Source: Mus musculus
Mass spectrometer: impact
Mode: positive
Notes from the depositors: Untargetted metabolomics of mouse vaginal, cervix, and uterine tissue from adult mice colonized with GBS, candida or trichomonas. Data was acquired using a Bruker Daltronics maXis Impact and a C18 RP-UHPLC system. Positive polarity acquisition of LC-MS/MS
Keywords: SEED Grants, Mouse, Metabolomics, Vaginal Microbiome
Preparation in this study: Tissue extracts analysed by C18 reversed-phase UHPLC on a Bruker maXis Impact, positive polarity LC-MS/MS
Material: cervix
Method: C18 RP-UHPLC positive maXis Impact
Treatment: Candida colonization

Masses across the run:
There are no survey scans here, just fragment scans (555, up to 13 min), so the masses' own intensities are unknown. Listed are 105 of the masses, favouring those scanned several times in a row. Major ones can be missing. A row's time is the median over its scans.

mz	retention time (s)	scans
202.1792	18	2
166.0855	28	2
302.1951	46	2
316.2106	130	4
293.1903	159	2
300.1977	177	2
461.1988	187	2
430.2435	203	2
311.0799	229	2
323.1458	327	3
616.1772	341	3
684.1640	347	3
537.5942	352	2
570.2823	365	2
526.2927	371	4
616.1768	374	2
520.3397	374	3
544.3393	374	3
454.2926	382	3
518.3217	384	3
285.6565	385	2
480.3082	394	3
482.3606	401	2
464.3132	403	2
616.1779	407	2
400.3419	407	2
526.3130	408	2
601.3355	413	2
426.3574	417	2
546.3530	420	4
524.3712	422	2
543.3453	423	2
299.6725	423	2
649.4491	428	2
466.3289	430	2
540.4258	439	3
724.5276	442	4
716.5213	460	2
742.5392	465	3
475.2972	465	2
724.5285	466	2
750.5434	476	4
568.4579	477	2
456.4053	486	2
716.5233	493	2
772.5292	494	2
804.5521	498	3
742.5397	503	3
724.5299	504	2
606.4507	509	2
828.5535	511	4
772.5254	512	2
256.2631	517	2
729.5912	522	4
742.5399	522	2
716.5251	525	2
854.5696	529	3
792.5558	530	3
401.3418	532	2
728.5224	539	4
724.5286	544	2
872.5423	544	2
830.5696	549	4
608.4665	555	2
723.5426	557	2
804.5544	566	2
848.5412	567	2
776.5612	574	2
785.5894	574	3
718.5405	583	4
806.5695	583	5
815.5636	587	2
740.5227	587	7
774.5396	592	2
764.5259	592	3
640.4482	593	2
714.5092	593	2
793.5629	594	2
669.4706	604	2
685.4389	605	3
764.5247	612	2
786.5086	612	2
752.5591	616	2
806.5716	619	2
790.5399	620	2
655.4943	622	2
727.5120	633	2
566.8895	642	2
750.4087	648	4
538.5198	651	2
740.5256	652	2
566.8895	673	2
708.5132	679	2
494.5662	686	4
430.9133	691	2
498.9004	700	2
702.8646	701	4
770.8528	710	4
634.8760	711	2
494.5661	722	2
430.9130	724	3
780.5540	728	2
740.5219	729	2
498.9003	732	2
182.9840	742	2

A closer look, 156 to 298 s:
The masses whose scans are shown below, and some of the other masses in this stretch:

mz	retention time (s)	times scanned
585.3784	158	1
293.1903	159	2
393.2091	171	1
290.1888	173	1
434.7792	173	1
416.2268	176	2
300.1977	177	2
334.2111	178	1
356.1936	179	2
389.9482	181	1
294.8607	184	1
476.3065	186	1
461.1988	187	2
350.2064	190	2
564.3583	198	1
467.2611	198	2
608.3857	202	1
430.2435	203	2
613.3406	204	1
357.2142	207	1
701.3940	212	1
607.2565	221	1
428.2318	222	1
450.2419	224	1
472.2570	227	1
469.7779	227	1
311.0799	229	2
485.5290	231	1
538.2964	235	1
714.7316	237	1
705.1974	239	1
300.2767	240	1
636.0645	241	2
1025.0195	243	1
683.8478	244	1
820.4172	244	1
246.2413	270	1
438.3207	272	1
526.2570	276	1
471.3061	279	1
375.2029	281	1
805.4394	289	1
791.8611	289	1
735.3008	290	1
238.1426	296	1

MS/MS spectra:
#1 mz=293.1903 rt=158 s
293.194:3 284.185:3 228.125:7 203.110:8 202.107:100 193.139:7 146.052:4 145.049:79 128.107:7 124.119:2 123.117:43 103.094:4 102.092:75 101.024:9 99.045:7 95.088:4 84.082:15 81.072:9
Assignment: Fragments with one fitting formula: 123.117 C9H15+, 102.092 C5H12NO+.

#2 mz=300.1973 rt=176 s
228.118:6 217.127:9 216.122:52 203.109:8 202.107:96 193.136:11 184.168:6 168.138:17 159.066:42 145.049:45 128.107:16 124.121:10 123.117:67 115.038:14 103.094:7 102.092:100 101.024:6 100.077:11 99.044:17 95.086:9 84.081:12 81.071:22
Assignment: Reads as magnesium adduct ion (MgC12H31NO4Na+).

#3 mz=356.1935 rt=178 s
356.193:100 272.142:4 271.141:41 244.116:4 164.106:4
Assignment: C18H27N3NaO3+; most likely C18H27N3O3 as [M+Na]+. No structure assigned. Another ion of the same compound would help confirm this.

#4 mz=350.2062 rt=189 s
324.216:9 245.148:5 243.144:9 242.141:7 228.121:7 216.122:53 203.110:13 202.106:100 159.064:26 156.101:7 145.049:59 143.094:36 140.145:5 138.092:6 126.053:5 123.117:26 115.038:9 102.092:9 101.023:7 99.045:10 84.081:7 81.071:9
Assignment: Best ion formula, uncertain: C18H28N3O4+. This scan alone may not settle the call.
Structure candidates for C18H27N3O4 [M+H]+, most likely first: 0.05 Leu-Ala-Phe, CC(C)CC(N)C(=O)NC(C)C(=O)NC(Cc1ccccc1)C(=O)O; 0.05 Phe-Ala-Ile, CCC(C)C(NC(=O)C(C)NC(=O)C(N)Cc1ccccc1)C(=O)O; 0.03 Phe-Ile-Ala, CCC(C)C(NC(=O)C(N)Cc1ccccc1)C(=O)NC(C)C(=O)O; 0.03 Ala-Phe-Leu, CC(C)CC(NC(=O)C(Cc1ccccc1)NC(=O)C(C)N)C(=O)O; 0.03 Phe-Leu-Ala, CC(C)CC(NC(=O)C(N)Cc1ccccc1)C(=O)NC(C)C(=O)O; 0.81 something else

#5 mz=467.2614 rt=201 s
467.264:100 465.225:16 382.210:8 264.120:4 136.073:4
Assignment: C24H36N4NaO4+; most likely C24H36N4O4 as [M+Na]+. No structure assigned. This scan alone may not settle the call.
Structure candidates for C24H36N4O4 [M+Na]+, most likely first: 0.09 CC(C)NC(=O)N1CCC(CC(=O)O)C(CCN2CC3CC(C2)c2cccc(=O)n2C3)C1; 0.04 CCCNC(=O)N(C)CC1Oc2ncc(C3=CCCC3)cc2C(=O)N(C(C)CO)CC1C; 0.87 something else

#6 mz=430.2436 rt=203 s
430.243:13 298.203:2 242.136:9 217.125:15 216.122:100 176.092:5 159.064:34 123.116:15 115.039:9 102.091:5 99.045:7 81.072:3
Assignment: Assigned ions: 216.122 C10H18NO4+, 176.092 C7H14NO4+, 159.064 C7H11O4+, 123.116 C9H15+, 115.039 C5H7O3+, 102.091 C5H12NO+. Likely COC(=O)CCC(=O)OCCN1C(C)(C)CC(OC(=O)CCC(=O)OC)CC1(C)C (C21H35NO8, [M+H]+). Class: Carboxylic acids and derivatives.
Structure candidates for C21H35NO8 [M+H]+, most likely first: 0.78 COC(=O)CCC(=O)OCCN1C(C)(C)CC(OC(=O)CCC(=O)OC)CC1(C)C; 0.22 something else

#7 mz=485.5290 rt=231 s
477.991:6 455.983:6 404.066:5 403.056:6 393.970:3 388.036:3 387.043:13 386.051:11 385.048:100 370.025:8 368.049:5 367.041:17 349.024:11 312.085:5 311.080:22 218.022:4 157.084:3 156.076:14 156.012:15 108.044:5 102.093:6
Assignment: Likely inorganic or metal-containing ion. This scan alone may not settle the call.

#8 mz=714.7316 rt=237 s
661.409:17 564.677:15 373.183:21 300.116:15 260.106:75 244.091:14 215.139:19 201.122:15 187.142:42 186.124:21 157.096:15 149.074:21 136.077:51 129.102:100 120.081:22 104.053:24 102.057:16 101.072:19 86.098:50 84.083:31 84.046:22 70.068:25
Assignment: Fragments with one fitting formula: 129.102 C6H13N2O+, 120.081 C8H10N+, 101.072 C4H9N2O+.

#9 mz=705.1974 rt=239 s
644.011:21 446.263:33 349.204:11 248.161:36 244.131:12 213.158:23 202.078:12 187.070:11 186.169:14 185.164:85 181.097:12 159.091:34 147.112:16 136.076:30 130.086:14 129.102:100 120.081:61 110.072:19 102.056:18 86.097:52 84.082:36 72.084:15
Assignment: Fragments with one fitting formula: 159.091 C10H11N2+, 136.076 C8H10NO+, 120.081 C8H10N+, 102.056 C4H8NO2+.

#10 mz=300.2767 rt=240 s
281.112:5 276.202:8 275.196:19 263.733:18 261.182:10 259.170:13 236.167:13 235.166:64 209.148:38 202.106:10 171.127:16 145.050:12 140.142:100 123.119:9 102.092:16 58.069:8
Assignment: Not annotated.

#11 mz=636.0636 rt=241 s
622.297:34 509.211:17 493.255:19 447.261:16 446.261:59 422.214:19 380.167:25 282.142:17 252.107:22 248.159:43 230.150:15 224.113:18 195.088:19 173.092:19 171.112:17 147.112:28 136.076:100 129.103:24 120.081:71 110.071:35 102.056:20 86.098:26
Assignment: Fragments with one fitting formula: 147.112 C6H15N2O2+, 129.103 C6H13N2O+, 120.081 C8H10N+.

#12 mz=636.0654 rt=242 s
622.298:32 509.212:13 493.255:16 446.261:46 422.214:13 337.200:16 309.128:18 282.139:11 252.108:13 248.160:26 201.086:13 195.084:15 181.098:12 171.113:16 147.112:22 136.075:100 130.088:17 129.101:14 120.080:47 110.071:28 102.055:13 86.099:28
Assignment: Fragments with one fitting formula: 120.080 C8H10N+, 110.071 C5H8N3+, 102.055 C4H8NO2+.

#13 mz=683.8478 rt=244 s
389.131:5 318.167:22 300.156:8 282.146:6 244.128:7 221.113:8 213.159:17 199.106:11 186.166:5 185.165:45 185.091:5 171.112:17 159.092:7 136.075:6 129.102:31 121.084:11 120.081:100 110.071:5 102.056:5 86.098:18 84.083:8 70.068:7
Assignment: Fragments with one fitting formula: 129.102 C6H13N2O+, 120.081 C8H10N+, 102.056 C4H8NO2+.

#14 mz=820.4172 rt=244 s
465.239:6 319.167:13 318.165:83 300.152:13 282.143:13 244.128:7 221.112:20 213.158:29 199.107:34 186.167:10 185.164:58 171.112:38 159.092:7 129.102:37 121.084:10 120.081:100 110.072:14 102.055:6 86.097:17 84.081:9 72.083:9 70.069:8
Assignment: Fragments with one fitting formula: 120.081 C8H10N+, 102.055 C4H8NO2+, 84.081 C5H10N+.

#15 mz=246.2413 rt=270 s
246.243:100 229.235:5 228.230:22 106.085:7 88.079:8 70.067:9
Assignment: Precursor loses H2O to 228.230. The ion is C14H32NO2+. This scan alone may not settle the call.

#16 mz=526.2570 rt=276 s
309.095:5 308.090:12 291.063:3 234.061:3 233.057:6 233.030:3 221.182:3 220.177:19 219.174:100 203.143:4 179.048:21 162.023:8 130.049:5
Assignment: C25H40N3O7S+; most likely C25H39N3O7S as [M+H]+. No structure assigned.

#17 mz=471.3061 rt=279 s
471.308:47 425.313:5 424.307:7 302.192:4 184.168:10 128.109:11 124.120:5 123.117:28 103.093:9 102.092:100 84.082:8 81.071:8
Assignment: C24H43N2O7+; most likely C24H42N2O7 as [M+H]+. No structure assigned.

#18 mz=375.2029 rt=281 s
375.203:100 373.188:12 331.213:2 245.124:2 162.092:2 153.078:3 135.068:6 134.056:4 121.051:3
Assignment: Precursor loses CO2 to 331.213. Best ion formula, uncertain: C22H28N2NaO2+. Another ion of the same compound would help confirm this.

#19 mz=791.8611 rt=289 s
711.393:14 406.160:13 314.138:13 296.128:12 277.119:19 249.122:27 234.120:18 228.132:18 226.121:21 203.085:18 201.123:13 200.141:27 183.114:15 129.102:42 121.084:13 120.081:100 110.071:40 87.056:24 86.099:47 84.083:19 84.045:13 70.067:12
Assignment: Fragments with one fitting formula: 120.081 C8H10N+, 87.056 C3H7N2O+, 84.045 C4H6NO+.

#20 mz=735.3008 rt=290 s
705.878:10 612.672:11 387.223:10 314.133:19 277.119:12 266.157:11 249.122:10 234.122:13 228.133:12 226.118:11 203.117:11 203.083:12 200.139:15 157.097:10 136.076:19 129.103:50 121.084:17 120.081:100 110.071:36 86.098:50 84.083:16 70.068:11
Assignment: Fragments with one fitting formula: 136.076 C8H10NO+, 129.103 C6H13N2O+, 120.081 C8H10N+, 110.071 C5H8N3+.

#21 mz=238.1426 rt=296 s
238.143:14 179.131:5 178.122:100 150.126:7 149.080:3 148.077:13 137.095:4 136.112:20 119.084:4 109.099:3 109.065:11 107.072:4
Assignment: Precursor loses C2H4O2 to 178.122. C13H20NO3+; most likely C13H19NO3 as [M+H]+. No structure assigned.

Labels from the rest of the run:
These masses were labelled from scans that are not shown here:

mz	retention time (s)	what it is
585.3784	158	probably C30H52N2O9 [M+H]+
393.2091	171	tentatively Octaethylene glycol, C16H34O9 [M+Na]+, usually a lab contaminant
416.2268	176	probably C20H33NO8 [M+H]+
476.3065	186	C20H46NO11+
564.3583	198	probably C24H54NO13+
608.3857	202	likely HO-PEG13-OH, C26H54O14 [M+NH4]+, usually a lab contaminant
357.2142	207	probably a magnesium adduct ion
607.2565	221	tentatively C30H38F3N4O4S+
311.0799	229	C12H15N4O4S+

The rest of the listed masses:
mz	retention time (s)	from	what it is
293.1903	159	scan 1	unlabelled
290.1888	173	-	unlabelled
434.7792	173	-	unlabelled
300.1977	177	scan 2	probably a magnesium adduct ion
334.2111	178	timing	probably [M+H]+ of the molecule that gives 356.1936 (C18H27N3O3)
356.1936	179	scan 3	probably C18H27N3O3 [M+Na]+
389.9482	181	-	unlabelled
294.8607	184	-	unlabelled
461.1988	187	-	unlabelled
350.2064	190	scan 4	tentatively C18H28N3O4+
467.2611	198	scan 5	probably C24H36N4O4 [M+Na]+
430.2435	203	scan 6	likely COC(=O)CCC(=O)OCCN1C(C)(C)CC(OC(=O)CCC(=O)OC)CC1(C)C, C21H35NO8 [M+H]+, usually a lab contaminant
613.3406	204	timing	probably [M+Na]+ of the molecule that gives 608.3857 (likely HO-PEG13-OH), usually a lab contaminant
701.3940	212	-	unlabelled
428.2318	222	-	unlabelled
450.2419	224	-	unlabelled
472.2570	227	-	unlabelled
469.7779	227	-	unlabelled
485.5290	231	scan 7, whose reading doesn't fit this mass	unlabelled
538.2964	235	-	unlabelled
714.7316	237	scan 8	unlabelled
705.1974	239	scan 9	unlabelled
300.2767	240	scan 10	unlabelled
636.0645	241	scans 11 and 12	unlabelled
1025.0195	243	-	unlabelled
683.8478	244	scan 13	unlabelled
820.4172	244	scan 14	unlabelled
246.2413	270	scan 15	probably C14H32NO2+
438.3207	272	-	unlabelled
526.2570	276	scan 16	probably C25H39N3O7S [M+H]+
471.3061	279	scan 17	probably C24H42N2O7 [M+H]+
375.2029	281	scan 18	tentatively C22H28N2NaO2+
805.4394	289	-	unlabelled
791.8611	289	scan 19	unlabelled
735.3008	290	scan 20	unlabelled
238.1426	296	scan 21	probably C13H19NO3 [M+H]+

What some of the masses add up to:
- At 179 s, 2 masses probably come from one molecule, C18H27N3O3: 356.1936 [M+Na]+ and 334.2111 [M+H]+.
- At 202 s, 2 masses probably come from one molecule, likely HO-PEG13-OH (C26H54O14), usually a lab contaminant: 608.3857 [M+NH4]+ and 613.3406 [M+Na]+.